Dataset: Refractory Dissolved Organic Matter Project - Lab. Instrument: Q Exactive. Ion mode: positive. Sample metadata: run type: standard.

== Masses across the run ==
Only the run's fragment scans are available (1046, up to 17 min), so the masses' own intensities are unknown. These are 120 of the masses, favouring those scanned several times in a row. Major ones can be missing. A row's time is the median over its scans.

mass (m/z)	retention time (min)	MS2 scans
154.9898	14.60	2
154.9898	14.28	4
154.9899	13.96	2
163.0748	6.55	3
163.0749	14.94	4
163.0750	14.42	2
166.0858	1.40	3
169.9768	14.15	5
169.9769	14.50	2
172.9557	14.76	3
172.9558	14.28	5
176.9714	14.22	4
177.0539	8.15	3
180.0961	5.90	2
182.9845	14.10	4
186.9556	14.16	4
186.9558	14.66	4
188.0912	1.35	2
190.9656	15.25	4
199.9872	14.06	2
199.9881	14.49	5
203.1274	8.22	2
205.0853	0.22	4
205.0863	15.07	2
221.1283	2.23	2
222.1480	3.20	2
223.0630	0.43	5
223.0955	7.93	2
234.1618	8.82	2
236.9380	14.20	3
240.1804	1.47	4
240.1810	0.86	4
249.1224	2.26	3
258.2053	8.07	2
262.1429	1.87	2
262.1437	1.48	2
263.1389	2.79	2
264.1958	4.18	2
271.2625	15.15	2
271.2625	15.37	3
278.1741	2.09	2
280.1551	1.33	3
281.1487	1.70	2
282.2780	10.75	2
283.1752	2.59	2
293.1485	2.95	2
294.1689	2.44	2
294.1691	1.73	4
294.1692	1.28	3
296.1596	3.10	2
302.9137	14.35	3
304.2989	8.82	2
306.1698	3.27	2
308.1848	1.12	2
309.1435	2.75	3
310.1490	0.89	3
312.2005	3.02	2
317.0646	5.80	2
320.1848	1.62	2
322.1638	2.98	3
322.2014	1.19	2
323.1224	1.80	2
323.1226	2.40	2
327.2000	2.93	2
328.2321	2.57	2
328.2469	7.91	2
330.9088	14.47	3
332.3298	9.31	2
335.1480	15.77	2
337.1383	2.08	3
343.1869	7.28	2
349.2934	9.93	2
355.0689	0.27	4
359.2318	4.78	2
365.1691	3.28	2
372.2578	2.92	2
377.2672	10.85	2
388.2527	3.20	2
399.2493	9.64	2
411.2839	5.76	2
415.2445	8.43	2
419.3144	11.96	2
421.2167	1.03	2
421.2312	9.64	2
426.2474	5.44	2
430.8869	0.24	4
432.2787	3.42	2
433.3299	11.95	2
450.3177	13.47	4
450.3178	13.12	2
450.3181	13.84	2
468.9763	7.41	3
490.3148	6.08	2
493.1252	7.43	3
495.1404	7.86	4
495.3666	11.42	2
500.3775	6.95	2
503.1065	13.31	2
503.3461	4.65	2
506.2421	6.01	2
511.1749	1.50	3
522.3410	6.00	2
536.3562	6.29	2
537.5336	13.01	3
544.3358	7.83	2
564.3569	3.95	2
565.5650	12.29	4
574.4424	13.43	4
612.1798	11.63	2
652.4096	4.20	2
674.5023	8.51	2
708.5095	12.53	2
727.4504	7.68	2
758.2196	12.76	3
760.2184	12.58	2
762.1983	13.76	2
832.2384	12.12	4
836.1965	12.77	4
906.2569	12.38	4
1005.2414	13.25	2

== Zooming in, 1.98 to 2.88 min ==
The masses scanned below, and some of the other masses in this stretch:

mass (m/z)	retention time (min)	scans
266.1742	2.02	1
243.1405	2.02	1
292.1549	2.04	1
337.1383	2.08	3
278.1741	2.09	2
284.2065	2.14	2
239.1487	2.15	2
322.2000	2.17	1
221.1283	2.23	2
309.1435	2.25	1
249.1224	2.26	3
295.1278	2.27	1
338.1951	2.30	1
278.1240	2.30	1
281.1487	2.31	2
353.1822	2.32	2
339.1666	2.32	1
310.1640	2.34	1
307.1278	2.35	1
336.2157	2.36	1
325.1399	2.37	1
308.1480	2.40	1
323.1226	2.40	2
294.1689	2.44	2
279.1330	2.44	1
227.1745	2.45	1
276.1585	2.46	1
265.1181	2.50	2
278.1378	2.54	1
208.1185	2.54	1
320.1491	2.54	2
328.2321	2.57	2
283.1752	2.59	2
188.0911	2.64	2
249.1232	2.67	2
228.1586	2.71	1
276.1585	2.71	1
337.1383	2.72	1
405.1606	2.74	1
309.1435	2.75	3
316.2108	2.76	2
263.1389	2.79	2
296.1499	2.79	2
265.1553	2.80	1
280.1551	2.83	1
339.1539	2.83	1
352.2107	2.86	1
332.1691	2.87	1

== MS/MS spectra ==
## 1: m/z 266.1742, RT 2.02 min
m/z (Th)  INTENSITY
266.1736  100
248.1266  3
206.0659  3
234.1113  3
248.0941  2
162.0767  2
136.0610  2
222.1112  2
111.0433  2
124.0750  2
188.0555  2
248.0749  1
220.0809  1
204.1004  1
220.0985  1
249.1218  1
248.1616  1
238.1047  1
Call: Best ion formula, uncertain: C15H24NO3+. This spectrum alone may not be enough to confirm it.

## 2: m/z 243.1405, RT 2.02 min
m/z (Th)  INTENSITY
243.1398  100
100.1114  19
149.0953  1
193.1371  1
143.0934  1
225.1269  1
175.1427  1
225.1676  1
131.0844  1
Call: Unknown.

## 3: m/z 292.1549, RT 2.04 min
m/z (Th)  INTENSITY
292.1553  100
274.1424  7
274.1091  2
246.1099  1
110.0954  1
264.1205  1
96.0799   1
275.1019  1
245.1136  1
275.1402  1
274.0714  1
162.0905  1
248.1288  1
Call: Fragments with one fitting formula: 110.0954 C7H12N+, 96.0799 C6H10N+.

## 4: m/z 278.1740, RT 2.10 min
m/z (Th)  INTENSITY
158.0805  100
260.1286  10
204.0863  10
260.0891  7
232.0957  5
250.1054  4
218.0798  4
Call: Fragments with one fitting formula: 158.0805 C7H12NO3+. Formula candidates: C16H24NO3+ 0.45.

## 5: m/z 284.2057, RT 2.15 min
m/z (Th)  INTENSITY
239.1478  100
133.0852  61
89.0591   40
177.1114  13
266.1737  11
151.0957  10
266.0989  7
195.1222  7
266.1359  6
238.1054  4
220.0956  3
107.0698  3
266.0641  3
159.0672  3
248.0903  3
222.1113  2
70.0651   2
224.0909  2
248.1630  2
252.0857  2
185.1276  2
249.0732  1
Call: [M+NH4]+ of C12H26O6; best candidate, uncertain: 3,6,9,12,15-Pentaoxaheptadecan-1-ol, CCOCCOCCOCCOCCOCCO. Class: Organooxygen compounds.
Chance of each structure for C12H26O6 [M+NH4]+:
- 3,6,9,12,15-Pentaoxaheptadecan-1-ol, CCOCCOCCOCCOCCOCCO: 0.52
- not listed: 0.48
Peak assignments:
- 89.0591 C4H9O2+
- 133.0852 C6H13O3+
- 151.0957 C6H15O4+ loss of C6H15NO2
- 195.1222 C8H19O5+ loss of C4H11NO
- 239.1478 C10H23O6+ loss of C2H7N

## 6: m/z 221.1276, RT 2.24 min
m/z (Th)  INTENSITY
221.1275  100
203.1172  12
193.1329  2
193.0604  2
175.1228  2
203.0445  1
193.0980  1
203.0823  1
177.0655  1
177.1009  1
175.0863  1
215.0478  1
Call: Likely formula C12H16N2O2 ([M+H]+, ion C12H17N2O2+).
Chance of each structure for C12H16N2O2 [M+H]+:
- Collacyclumine C, CC1=C2NC(C)(C)C(=O)C2=NC(C)(C)C1=O: 0.06
- 4-(5,6,7,8-tetrahydro-1,8-naphthyridin-2-yl)butanoic acid, O=C(O)CCCc1ccc2c(n1)NCCC2: 0.04
- not listed: 0.90
Peak assignments:
- 175.0863 C10H11N2O+ loss of C2H6O
- 175.1228 C11H15N2+ loss of CH2O2
- 177.0655 C9H9N2O2+ loss of C3H8
- 177.1009 C10H13N2O+ loss of C2H4O
- 193.1329 C11H17N2O+ loss of CO
- 203.1172 C12H15N2O+ loss of H2O
- 221.1275 C12H17N2O2+ (precursor)

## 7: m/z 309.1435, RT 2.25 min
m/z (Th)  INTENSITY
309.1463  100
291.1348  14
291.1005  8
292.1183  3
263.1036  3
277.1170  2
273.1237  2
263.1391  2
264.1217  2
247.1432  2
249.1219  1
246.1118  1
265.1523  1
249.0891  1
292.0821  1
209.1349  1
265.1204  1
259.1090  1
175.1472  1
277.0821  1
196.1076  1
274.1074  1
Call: Precursor loses CH4O to 277.1170, CH3NO to 264.1217, C2H4O2 to 249.1219.

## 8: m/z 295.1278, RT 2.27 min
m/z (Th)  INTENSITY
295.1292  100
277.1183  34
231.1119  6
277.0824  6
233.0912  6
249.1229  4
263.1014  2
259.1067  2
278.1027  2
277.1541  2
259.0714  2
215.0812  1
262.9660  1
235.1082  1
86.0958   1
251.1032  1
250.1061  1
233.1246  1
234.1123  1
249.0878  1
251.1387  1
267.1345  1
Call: Precursor loses CH2O2 to 249.1229, CH2O2 + H2O to 231.1119.

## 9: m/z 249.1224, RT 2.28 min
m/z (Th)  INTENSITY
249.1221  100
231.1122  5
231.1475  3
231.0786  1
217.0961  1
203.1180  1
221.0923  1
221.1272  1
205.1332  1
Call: Likely formula C13H16N2O3 ([M+H]+, ion C13H17N2O3+).
Peak assignments:
- 205.1332 C12H17N2O+ loss of CO2
- 217.0961 C12H13N2O2+ loss of CH4O
- 221.1272 C12H17N2O2+ loss of CO
- 231.1122 C13H15N2O2+ loss of H2O
- 249.1221 C13H17N2O3+ (precursor)

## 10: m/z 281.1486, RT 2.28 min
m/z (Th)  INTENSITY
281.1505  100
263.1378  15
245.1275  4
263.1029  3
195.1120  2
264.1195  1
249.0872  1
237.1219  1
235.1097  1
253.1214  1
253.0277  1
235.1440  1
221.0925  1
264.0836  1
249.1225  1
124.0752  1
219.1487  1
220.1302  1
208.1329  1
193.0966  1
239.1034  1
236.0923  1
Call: Precursor loses H2O to 263.1378, 2 H2O to 245.1275. Formula candidates: C14H21N2O4+ 0.94. Top candidate: [M+H]+ of C14H20N2O4. Under C14H21N2O4+: fragment formulas: 263.1378 C14H19N2O3+, 249.1225 C13H17N2O3+, 245.1275 C14H17N2O2+, 237.1219 C12H17N2O3+, 219.1487 C13H19N2O+, 208.1329 C12H18NO2+, 195.1120 C10H15N2O2+, 193.0966 C10H13N2O2+, 124.0752 C7H10NO+.

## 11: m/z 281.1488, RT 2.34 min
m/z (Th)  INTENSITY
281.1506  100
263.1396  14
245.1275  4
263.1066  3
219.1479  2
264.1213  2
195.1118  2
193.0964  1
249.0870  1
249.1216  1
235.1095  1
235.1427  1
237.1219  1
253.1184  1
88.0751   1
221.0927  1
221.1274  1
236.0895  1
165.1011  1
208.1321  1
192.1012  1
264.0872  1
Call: Precursor loses NH3 to 264.1213, 2 H2O to 245.1275. Fragments with one fitting formula: 88.0751 C4H10NO+.

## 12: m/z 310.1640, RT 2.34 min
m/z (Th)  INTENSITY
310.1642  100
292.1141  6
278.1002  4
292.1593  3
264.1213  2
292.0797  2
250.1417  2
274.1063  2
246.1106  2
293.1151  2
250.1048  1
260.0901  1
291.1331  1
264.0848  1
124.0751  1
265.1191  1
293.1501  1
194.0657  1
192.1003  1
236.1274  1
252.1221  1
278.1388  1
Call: Best ion formula, uncertain: C16H24NO5+. Another ion of the same compound would help confirm this.

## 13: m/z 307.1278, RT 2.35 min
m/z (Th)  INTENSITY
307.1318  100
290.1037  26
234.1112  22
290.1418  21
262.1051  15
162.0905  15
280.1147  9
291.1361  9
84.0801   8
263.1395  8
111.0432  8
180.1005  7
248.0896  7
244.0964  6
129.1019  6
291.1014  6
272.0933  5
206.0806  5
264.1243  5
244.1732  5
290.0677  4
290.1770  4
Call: Precursor loses CH3NO to 262.1051. Fragments with one fitting formula: 129.1019 C6H13N2O+, 111.0432 C6H7O2+, 84.0801 C5H10N+. Possible markers: 84.0801 (lysine or pipecolate immonium).

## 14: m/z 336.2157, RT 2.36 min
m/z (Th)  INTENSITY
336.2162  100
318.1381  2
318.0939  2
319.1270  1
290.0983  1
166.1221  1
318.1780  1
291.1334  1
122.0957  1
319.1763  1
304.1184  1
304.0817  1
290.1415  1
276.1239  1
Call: Best ion formula, uncertain: C19H30NO4+.

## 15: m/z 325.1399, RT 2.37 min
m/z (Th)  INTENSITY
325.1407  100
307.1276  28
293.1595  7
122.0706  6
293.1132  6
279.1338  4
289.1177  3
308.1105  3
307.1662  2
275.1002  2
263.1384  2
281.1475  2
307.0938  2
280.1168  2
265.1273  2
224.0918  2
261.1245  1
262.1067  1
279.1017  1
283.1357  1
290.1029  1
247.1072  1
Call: Precursor loses H2O to 307.1276, CH4O to 293.1132, 2 H2O to 289.1177, CH2O2 to 279.1338. Formula candidates: C13H26O7P+ 0.63; C16H17N6O2+ 0.37. Top candidate: [M+H]+ of C13H25O7P. Under C13H26O7P+: assigned ions: 307.1276 C13H24O6P+, 293.1132 C12H22O6P+, 289.1177 C13H22O5P+, 279.1338 C12H24O5P+, 263.1384 C12H24O4P+, 261.1245 C12H22O4P+.

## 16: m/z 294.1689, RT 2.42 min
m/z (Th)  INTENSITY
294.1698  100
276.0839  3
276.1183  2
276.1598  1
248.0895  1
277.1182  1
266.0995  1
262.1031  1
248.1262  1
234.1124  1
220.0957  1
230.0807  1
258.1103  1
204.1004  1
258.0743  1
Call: Best ion formula, uncertain: C16H24NO4+. Another ion of the same compound would help confirm this.

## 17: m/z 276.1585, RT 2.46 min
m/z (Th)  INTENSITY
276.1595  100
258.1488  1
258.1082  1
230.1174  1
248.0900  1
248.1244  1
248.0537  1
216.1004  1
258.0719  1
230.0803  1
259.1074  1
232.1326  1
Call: Ion formula C16H22NO3+; adduct and structure open. A better scan would help confirm this.

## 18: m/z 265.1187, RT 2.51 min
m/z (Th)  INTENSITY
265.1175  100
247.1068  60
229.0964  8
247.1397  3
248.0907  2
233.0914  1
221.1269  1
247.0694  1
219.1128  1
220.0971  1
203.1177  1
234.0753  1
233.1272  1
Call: Likely formula C13H16N2O4 ([M+H]+, ion C13H17N2O4+).
Peak assignments:
- 229.0964 C13H13N2O2+ loss of 2 H2O
- 247.1068 C13H15N2O3+ loss of H2O
- 265.1175 C13H17N2O4+ (precursor)

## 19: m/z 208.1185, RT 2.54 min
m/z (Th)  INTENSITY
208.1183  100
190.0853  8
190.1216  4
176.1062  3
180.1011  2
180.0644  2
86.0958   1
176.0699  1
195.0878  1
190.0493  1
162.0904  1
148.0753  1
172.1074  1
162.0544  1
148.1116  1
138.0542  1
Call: Fragments with one fitting formula: 148.1116 C10H14N+, 138.0542 C7H8NO2+, 86.0958 C5H12N+. Possible markers: 86.0958 (leucine or isoleucine immonium).

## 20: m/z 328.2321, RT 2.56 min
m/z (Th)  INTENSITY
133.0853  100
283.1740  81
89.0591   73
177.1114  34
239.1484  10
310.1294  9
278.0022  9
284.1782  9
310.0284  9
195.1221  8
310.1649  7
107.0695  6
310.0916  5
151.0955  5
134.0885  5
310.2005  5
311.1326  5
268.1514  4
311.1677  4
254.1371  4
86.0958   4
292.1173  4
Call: Likely formula C14H30O7 ([M+NH4]+, ion C14H34NO7+). Class: Organooxygen compounds.
Chance of each structure for C14H30O7 [M+NH4]+:
- CCOCCOCCOCCOCCOCCOCCO: 0.58
- not listed: 0.42
Peak assignments:
- 89.0591 C4H9O2+
- 107.0695 C4H11O3+
- 133.0853 C6H13O3+
- 151.0955 C6H15O4+ loss of C8H19NO3
- 177.1114 C8H17O4+
- 195.1221 C8H19O5+ loss of C6H15NO2
- 239.1484 C10H23O6+ loss of C4H11NO
- 283.1740 C12H27O7+ loss of C2H7N

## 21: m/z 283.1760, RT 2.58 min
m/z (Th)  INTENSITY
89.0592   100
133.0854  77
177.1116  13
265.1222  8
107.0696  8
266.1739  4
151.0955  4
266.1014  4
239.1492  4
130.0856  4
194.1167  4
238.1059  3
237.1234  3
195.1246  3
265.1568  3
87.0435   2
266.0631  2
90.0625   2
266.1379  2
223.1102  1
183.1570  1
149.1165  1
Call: Fragments with one fitting formula: 133.0854 C6H13O3+, 107.0696 C4H11O3+, 89.0592 C4H9O2+. Possible markers: 133.0854 (polyethylene glycol unit), 89.0592 (polyethylene glycol unit).

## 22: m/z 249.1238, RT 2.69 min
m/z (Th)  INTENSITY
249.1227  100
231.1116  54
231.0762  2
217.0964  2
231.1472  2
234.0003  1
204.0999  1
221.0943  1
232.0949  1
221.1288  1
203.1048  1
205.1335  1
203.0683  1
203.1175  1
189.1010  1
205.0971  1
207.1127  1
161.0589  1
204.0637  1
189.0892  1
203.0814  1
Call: Likely formula C13H16N2O3 ([M+H]+, ion C13H17N2O3+).
Chance of each structure for C13H16N2O3 [M+H]+:
- CC1=C(N2CC2)C(=O)C(CCO)=C(N2CC2)C1=O: 0.07
- Cc1c(CO)c2c(n1C)C(=O)C=C(N(C)C)C2=O: 0.07
- not listed: 0.86
Peak assignments:
- 231.1116 C13H15N2O2+ loss of H2O
- 249.1227 C13H17N2O3+ (precursor)

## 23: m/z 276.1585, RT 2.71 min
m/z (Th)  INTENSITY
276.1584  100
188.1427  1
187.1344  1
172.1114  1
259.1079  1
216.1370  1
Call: Best ion formula, uncertain: C16H22NO3+.
Peak assignments:
- 172.1114 C12H14N+ loss of C4H8O3
- 187.1344 C13H17N+•
- 188.1427 C13H18N+ loss of C3H4O3
- 216.1370 C14H18NO+ loss of C2H4O2
- 276.1584 C16H22NO3+ (precursor)

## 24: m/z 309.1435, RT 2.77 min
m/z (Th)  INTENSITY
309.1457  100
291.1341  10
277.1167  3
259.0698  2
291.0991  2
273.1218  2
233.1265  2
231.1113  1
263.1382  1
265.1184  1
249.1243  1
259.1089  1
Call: Precursor loses CH4O to 277.1167, 2 H2O to 273.1218, CH2O2 to 263.1382.

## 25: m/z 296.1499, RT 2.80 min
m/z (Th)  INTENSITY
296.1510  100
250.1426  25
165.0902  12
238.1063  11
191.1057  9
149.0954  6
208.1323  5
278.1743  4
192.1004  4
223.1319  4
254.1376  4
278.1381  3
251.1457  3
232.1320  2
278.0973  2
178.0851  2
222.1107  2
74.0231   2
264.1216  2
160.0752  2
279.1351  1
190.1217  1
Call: Precursor loses H2O to 278.1381. Fragments with one fitting formula: 149.0954 C10H13O+, 74.0231 C2H4NO2+.

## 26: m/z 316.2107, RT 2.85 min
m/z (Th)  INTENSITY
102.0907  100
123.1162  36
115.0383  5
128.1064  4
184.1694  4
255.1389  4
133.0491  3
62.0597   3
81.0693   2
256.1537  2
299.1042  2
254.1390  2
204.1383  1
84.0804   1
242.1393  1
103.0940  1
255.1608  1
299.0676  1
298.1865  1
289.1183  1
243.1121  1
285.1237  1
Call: Formula candidates: C16H30NO5+ 0.66. Top candidate: [M+H]+ of C16H29NO5. Under C16H30NO5+: fragment formulas: 184.1694 C11H22NO+, 128.1064 C7H14NO+, 123.1162 C9H15+, 115.0383 C5H7O3+, 102.0907 C5H12NO+.

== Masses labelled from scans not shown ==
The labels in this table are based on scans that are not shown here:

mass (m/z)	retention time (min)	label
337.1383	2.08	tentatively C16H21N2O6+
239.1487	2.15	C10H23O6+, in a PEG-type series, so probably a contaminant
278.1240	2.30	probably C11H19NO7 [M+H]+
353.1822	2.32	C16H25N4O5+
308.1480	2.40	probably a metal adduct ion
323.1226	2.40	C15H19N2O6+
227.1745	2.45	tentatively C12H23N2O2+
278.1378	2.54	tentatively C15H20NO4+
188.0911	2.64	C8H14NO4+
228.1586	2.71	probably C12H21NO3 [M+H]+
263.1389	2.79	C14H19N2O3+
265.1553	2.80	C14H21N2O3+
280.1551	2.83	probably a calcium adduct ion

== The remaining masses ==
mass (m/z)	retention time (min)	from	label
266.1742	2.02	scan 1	tentatively C15H24NO3+
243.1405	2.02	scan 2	no label
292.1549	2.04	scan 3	no label
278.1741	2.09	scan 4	no label
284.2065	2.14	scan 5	tentatively 3,6,9,12,15-Pentaoxaheptadecan-1-ol, C12H26O6 [M+NH4]+, usually a lab contaminant
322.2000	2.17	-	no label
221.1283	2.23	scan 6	probably C12H16N2O2 [M+H]+
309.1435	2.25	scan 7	no label
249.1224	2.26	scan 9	probably C13H16N2O3 [M+H]+
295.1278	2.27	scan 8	no label
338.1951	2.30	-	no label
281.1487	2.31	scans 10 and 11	no label
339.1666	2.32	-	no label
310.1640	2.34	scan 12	tentatively C16H24NO5+
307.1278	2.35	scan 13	no label
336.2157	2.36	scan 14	tentatively C19H30NO4+
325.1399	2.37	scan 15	no label
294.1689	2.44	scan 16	tentatively C16H24NO4+
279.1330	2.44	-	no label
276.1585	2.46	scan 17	probably C16H22NO3+
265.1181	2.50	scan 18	probably C13H16N2O4 [M+H]+
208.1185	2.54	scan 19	no label
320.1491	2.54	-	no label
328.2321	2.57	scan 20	probably C14H30O7 [M+NH4]+, in a PEG-type series, so probably a contaminant
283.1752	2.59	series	probably an ethoxylated polymer, one of a series with steps of C2H4O
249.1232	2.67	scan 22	probably C13H16N2O3 [M+H]+
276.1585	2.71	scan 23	tentatively C16H22NO3+
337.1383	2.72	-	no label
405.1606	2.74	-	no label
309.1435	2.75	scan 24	no label
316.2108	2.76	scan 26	no label
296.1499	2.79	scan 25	no label
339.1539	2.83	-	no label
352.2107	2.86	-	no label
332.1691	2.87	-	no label